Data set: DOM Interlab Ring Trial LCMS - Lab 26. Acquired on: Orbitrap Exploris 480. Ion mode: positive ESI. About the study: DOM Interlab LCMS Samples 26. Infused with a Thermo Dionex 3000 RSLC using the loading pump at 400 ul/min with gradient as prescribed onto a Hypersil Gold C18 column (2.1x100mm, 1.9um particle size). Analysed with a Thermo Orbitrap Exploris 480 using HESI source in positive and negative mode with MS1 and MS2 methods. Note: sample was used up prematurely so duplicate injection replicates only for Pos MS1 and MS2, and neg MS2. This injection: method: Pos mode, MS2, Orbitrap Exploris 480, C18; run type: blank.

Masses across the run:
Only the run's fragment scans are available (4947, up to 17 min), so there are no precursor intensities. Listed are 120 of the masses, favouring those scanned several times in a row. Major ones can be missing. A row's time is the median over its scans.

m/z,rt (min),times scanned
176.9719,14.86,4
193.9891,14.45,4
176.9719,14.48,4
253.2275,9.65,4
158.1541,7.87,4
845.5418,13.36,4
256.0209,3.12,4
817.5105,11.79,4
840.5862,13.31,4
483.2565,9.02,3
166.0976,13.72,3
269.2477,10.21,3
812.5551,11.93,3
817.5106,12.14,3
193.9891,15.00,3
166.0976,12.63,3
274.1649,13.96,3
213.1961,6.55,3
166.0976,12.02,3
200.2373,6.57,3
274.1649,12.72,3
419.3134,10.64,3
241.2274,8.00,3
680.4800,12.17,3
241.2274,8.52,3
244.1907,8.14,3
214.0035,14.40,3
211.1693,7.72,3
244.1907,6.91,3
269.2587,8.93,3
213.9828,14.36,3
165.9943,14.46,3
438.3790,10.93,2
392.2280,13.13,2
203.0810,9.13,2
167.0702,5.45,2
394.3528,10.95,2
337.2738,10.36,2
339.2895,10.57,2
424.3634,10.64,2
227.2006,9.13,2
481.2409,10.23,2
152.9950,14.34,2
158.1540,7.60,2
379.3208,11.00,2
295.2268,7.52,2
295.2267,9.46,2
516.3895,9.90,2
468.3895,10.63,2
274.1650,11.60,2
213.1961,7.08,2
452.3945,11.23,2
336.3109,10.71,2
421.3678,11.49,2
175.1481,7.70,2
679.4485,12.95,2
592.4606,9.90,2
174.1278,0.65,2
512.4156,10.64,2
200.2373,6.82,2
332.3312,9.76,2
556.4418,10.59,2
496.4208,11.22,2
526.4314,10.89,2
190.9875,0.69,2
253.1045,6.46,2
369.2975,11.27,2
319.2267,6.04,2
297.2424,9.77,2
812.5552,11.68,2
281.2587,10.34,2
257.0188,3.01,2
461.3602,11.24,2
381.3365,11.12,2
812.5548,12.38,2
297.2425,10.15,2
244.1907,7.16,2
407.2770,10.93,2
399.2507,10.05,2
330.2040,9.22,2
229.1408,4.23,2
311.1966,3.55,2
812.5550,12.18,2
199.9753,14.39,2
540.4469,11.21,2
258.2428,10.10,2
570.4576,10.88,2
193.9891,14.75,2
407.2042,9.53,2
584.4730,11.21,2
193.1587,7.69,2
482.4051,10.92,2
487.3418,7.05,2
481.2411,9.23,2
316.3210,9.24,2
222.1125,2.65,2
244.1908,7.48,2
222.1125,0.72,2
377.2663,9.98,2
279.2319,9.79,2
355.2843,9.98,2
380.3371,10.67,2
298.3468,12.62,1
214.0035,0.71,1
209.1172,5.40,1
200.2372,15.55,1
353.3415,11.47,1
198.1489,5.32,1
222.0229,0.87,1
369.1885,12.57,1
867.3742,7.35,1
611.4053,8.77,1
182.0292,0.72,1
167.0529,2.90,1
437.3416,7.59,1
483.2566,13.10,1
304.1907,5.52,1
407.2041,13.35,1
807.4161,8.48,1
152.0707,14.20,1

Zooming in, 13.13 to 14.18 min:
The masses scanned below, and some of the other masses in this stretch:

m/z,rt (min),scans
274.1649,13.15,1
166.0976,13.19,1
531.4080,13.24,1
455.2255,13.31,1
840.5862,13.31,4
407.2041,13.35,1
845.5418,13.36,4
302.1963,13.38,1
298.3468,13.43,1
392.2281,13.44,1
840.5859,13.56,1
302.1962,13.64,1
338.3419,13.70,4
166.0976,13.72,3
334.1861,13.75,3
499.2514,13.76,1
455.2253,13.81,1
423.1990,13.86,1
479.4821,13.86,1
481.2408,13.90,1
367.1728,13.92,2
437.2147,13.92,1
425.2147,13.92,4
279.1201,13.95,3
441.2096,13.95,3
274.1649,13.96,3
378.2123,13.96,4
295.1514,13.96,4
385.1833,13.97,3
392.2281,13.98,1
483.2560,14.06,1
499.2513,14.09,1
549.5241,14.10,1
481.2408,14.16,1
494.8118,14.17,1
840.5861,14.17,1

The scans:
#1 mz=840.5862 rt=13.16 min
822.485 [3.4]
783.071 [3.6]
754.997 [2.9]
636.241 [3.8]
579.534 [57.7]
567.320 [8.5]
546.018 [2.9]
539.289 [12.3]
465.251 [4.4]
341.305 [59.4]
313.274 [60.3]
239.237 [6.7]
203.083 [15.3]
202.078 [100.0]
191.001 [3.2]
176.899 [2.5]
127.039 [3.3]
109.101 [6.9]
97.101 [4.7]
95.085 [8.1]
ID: [M+NH4]+ of SQDG 16:0_18:0, C43H82O12S (rule-based lipid annotation).
Peak assignments: 95.085: C7H11+; 97.101: C7H13+; 109.101: C8H13+; 239.237: C16H31O+; 313.274: C19H37O3+; 341.305: C21H41O3+; 465.251: C22H41O8S+; 539.289: C25H47O10S+; 567.320: C27H51O10S+; 579.534: C37H71O4+

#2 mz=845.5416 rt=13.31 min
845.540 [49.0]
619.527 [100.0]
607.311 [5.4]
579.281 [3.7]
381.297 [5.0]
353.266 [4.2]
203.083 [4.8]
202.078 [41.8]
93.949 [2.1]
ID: Elutes with scan 1, and together they fit one molecule, C43H82O12S, as [M+NH4]+ there and [M+Na]+ here. Probably SQDG 34:0, C43H82O12S, as [M+Na]+. This ion alone may not settle the call. (p = 0.89).
Peak assignments: 353.266: C19H38NaO4+; 381.297: C21H42NaO4+; 607.311: C27H52NaO11S+; 619.527: C37H72NaO5+; 845.540: precursor

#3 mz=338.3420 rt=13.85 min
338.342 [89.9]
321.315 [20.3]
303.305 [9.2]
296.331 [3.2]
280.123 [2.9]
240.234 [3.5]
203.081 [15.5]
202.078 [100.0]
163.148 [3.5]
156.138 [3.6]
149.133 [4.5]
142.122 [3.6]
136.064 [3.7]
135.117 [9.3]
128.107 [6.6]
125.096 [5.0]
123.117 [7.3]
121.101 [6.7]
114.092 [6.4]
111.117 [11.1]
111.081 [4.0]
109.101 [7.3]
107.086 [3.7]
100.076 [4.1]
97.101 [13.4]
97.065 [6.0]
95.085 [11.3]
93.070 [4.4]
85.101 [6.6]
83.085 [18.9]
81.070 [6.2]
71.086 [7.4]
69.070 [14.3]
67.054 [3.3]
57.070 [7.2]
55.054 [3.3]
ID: Ion formula C22H44NO+; adduct and structure open.

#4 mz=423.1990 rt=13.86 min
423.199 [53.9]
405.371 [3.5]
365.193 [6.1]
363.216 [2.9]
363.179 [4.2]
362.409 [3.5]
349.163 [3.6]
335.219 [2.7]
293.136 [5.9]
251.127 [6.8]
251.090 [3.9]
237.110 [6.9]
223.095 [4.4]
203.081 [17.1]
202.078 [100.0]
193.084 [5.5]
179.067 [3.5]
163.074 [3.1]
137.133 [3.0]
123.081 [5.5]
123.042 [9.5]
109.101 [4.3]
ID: Likely formula C20H32O8 ([M+Na]+, ion C20H32NaO8+). (p = 0.72).
Peak assignments: 109.101: C8H13+; 123.042: C5H8NaO2+; 193.084: C9H14NaO3+; 223.095: C10H16NaO4+; 237.110: C11H18NaO4+ loss of C9H14O4; 293.136: C14H22NaO5+ loss of C6H10O3; 363.179: C20H27O6+; 365.193: C18H30NaO6+ loss of C2H2O2; 423.199: precursor

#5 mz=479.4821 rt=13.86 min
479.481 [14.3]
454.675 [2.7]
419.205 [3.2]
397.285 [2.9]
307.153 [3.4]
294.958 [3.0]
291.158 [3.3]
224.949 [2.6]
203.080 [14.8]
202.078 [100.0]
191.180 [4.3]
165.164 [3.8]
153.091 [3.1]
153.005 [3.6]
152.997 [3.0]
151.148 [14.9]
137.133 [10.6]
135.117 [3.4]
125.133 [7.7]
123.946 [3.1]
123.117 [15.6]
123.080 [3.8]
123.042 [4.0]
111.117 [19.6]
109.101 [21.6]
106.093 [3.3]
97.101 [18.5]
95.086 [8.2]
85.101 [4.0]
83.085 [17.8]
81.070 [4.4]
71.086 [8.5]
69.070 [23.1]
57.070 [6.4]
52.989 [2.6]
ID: Best ion formula, uncertain: C32H63O2+. (p = 0.51).
Peak assignments: 57.070: C4H9+; 69.070: C5H9+; 71.086: C5H11+; 81.070: C6H9+; 83.085: C6H11+; 85.101: C6H13+; 95.086: C7H11+; 97.101: C7H13+; 109.101: C8H13+; 111.117: C8H15+; 123.117: C9H15+; 125.133: C9H17+; 137.133: C10H17+; 151.148: C11H19+; 191.180: C14H23+; 479.481: precursor

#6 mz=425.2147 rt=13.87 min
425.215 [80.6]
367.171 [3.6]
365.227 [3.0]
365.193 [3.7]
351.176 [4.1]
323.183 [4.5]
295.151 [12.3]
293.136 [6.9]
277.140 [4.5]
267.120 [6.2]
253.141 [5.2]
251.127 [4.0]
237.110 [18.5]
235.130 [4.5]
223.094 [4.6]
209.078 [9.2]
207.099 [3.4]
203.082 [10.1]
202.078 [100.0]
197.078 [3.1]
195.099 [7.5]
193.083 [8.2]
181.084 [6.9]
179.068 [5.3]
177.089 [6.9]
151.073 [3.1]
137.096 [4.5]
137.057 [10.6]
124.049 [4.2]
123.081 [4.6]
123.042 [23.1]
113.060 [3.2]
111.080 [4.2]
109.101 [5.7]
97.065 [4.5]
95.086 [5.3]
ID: Likely formula C20H34O8 ([M+Na]+, ion C20H34NaO8+). A better scan would help confirm this. (p = 0.91).
Peak assignments: 95.086: C7H11+; 97.065: C6H9O+; 109.101: C8H13+; 111.080: C7H11O+; 123.042: C5H8NaO2+; 137.057: C6H10NaO2+; 137.096: C9H13O+; 177.089: C9H14NaO2+; 179.068: C8H12NaO3+; 181.084: C8H14NaO3+; 193.083: C9H14NaO3+; 195.099: C9H16NaO3+; 209.078: C9H14NaO4+; 223.094: C10H16NaO4+; 235.130: C12H20NaO3+ loss of C8H14O5; 237.110: C11H18NaO4+ loss of C9H16O4; 253.141: C12H22NaO4+ loss of C8H12O4; 267.120: C12H20NaO5+ loss of C8H14O3; 277.140: C14H22NaO4+ loss of C6H12O4; 293.136: C14H22NaO5+ loss of C6H12O3; 295.151: C14H24NaO5+ loss of C6H10O3; 323.183: C16H28NaO5+ loss of C4H6O3; 425.215: precursor

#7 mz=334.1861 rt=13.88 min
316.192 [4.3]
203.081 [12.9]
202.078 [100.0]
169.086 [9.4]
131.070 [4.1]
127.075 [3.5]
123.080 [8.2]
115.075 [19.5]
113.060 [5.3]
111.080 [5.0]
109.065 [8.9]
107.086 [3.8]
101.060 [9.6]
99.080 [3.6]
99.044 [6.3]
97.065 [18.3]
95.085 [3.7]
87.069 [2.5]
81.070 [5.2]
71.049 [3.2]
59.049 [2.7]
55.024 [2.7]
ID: Best ion formula, uncertain: C15H28NO7+. This ion alone may not settle the call. Much of the strong signal is not assigned to this ion.

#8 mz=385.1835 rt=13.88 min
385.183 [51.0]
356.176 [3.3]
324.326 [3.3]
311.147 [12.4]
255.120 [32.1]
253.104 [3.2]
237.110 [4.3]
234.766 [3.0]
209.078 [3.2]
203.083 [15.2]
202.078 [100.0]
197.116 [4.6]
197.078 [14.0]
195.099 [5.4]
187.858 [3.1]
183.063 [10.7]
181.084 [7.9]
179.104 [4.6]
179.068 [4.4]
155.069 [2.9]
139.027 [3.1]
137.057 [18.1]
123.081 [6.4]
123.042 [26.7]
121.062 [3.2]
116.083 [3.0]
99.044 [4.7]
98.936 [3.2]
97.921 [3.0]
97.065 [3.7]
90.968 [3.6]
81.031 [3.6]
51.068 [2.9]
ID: Best ion formula, uncertain: C17H30NaO8+.

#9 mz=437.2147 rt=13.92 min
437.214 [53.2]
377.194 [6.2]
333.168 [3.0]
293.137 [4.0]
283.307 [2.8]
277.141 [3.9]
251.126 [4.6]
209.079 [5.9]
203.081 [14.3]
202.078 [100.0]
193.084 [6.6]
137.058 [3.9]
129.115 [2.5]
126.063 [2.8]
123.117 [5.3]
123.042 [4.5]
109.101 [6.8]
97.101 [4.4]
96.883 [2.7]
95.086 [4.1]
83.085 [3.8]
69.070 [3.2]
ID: Fragments with one fitting formula: 123.117 C9H15+, 109.101 C8H13+. No formula scored well. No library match.

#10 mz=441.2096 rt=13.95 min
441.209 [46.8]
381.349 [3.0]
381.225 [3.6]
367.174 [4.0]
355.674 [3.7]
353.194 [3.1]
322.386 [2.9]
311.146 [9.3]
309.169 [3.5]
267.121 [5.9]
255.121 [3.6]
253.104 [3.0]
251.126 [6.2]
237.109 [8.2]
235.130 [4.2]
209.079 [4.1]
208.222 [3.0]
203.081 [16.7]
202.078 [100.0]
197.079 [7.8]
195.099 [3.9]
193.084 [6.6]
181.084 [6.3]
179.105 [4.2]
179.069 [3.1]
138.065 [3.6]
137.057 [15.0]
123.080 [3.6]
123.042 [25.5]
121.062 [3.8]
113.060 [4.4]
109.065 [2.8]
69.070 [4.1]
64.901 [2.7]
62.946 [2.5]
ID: Best ion formula, uncertain: C20H34NaO9+. This ion alone may not settle the call. (p = 0.65).
Peak assignments: 69.070: C5H9+; 113.060: C6H9O2+; 123.042: C5H8NaO2+; 137.057: C6H10NaO2+; 179.105: C9H16NaO2+; 181.084: C8H14NaO3+; 193.084: C9H14NaO3+; 197.079: C8H14NaO4+; 209.079: C9H14NaO4+; 235.130: C12H20NaO3+; 237.109: C11H18NaO4+; 251.126: C12H20NaO4+ loss of C8H14O5; 267.121: C12H20NaO5+ loss of C8H14O4; 311.146: C14H24NaO6+ loss of C6H10O3; 441.209: precursor

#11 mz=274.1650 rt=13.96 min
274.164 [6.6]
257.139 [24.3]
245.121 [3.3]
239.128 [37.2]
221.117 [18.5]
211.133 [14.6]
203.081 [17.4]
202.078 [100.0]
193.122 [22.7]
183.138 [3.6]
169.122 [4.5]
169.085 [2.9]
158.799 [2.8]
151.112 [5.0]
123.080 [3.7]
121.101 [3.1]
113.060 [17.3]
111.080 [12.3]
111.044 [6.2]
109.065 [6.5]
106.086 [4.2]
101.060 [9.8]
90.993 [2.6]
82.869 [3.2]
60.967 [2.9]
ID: Likely formula C13H20O5 ([M+NH4]+, ion C13H24NO5+). (p = 0.89).
Peak assignments: 101.060: C5H9O2+ loss of C8H15NO3; 109.065: C7H9O+ loss of C6H15NO4; 111.044: C6H7O2+ loss of C7H17NO3; 111.080: C7H11O+ loss of C6H13NO4; 113.060: C6H9O2+ loss of C7H15NO3; 151.112: C10H15O+ loss of C3H9NO4; 169.122: C10H17O2+ loss of C3H7NO3; 193.122: C12H17O2+; 211.133: C12H19O3+ loss of CH5NO2; 221.117: C13H17O3+ loss of 2 H2O + NH3; 239.128: C13H19O4+ loss of H2O + NH3; 257.139: C13H21O5+ loss of NH3; 274.164: precursor

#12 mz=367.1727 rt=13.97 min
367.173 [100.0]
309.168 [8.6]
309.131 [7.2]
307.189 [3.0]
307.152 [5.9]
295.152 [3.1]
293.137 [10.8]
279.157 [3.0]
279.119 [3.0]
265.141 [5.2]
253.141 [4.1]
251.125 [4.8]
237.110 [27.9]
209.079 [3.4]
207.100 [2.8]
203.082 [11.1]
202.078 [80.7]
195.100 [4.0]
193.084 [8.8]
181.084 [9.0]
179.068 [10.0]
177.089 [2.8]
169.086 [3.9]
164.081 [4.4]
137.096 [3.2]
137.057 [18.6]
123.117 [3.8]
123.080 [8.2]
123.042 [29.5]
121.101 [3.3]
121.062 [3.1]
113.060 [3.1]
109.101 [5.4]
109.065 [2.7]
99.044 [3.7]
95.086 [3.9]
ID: Likely formula C17H28O7 ([M+Na]+, ion C17H28NaO7+). (p = 0.88).
Peak assignments: 95.086: C7H11+; 99.044: C5H7O2+; 109.101: C8H13+; 121.101: C9H13+; 123.042: C5H8NaO2+; 123.117: C9H15+; 137.057: C6H10NaO2+; 169.086: C9H13O3+ loss of C8H15NaO4; 179.068: C8H12NaO3+ loss of C9H16O4; 181.084: C8H14NaO3+ loss of C9H14O4; 193.084: C9H14NaO3+ loss of C8H14O4; 195.100: C9H16NaO3+ loss of C8H12O4; 209.079: C9H14NaO4+ loss of C8H14O3; 237.110: C11H18NaO4+ loss of C6H10O3; 251.125: C12H20NaO4+ loss of C5H8O3; 253.141: C12H22NaO4+ loss of C5H6O3; 265.141: C13H22NaO4+ loss of C4H6O3; 293.137: C14H22NaO5+ loss of C3H6O2; 307.152: C15H24NaO5+ loss of C2H4O2; 309.131: C14H22NaO6+ loss of C3H6O; 309.168: C15H26NaO5+ loss of C2H2O2; 367.173: precursor

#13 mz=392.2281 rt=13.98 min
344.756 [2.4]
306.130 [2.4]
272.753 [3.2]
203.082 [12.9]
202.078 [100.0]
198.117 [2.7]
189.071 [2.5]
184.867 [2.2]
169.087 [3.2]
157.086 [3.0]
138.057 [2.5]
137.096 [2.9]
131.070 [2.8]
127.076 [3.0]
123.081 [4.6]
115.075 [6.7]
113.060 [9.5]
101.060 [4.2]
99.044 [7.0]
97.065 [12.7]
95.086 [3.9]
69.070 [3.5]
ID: Best ion formula, uncertain: C18H34NO8+. This ion alone may not settle the call. (p = 0.73).
Peak assignments: 97.065: C6H9O+; 99.044: C5H7O2+; 101.060: C5H9O2+; 113.060: C6H9O2+; 115.075: C6H11O2+

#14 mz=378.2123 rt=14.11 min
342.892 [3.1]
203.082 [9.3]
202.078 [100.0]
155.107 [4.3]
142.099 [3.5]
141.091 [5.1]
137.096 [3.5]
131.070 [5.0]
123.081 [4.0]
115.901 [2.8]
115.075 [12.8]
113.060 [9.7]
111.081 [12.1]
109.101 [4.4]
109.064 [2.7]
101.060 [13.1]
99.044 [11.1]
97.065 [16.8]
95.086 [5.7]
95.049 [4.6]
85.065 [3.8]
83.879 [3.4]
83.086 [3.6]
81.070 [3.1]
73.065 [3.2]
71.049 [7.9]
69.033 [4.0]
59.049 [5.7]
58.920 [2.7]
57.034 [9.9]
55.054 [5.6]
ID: Best ion formula, uncertain: C17H32NO8+. (p = 0.59).
Peak assignments: 55.054: C4H7+; 57.034: C3H5O+; 59.049: C3H7O+; 69.033: C4H5O+; 71.049: C4H7O+; 95.049: C6H7O+; 95.086: C7H11+; 97.065: C6H9O+; 99.044: C5H7O2+; 101.060: C5H9O2+; 109.101: C8H13+; 111.081: C7H11O+; 113.060: C6H9O2+; 115.075: C6H11O2+; 131.070: C6H11O3+; 141.091: C8H13O2+; 155.107: C9H15O2+
Chance of each structure for C17H28O8 [M+NH4]+: C(OCC(COCC1CO1)(COCC1CO1)COCC1CO1)C1CO1: 0.19; none of these: 0.81

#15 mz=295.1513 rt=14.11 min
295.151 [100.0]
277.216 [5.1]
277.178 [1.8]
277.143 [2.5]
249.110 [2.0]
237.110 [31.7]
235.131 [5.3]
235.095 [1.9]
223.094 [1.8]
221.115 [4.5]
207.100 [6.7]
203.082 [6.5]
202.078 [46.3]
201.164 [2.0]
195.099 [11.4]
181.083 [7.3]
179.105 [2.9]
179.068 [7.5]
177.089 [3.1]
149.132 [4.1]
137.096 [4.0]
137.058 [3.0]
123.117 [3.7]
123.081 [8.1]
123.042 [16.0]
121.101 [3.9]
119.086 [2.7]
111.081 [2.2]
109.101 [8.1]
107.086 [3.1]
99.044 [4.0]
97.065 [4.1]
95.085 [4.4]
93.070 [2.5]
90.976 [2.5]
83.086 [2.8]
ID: Probably not a sample metabolite as such: magnesium adduct ion, MgC16H24O2Na+. (p = 0.56)

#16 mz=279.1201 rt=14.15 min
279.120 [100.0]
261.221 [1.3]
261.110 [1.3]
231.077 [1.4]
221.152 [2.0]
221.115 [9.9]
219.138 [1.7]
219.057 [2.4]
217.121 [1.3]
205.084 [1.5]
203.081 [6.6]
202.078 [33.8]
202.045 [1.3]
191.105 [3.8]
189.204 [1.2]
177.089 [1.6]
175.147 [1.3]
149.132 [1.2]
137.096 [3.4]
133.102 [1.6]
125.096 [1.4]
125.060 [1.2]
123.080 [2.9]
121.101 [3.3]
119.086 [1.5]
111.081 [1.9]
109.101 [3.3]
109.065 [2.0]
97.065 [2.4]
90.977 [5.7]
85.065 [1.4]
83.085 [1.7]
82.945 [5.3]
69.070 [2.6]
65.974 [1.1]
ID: Ion formula C13H20NaO5+; adduct and structure open. This ion alone may not settle the call.

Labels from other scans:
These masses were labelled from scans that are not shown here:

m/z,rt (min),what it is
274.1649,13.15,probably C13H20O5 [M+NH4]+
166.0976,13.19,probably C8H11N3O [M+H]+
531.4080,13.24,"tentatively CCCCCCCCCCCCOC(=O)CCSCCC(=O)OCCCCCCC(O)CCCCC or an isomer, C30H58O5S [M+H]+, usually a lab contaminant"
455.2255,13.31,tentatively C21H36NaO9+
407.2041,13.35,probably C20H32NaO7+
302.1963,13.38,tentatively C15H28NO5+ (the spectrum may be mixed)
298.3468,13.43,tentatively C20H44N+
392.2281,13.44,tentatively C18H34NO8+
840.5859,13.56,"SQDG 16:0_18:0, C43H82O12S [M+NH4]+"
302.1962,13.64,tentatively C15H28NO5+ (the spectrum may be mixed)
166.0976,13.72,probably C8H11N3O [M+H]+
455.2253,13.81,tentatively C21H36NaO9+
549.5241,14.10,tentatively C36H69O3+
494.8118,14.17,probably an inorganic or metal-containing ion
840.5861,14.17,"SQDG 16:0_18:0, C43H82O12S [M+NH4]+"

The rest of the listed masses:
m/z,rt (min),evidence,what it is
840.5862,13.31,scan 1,"SQDG 16:0_18:0, C43H82O12S [M+NH4]+"
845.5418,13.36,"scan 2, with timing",probably [M+Na]+ of the molecule that gives 840.5862 (SQDG 16:0_18:0)
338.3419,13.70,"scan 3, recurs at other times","probably C22H44NO+ (perhaps background, or a peak's tail)"
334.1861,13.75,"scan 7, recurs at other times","tentatively C15H28NO7+ (the spectrum may be mixed) (perhaps background, or a peak's tail)"
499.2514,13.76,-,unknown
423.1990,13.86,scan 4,probably C20H32O8 [M+Na]+
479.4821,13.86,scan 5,tentatively C32H63O2+
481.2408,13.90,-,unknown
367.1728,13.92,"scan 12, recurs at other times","probably C17H28O7 [M+Na]+ (perhaps background, or a peak's tail)"
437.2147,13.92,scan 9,unknown
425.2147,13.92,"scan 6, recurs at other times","probably C20H34O8 [M+Na]+ (perhaps background, or a peak's tail)"
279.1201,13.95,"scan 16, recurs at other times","probably C13H20NaO5+ (perhaps background, or a peak's tail)"
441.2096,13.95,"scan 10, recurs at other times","tentatively C20H34NaO9+ (perhaps background, or a peak's tail)"
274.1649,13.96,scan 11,probably C13H20O5 [M+NH4]+
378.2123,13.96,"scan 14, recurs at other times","tentatively C17H32NO8+ (perhaps background, or a peak's tail)"
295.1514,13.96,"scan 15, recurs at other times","probably a magnesium adduct ion (perhaps background, or a peak's tail)"
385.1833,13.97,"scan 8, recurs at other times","tentatively C17H30NaO8+ (perhaps background, or a peak's tail)"
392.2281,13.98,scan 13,tentatively C18H34NO8+
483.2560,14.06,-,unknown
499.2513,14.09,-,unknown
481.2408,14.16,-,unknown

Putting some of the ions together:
- At 13.31 min, 2 masses probably come from one molecule, SQDG 16:0_18:0 (C43H82O12S): 840.5862 [M+NH4]+ and 845.5418 [M+Na]+.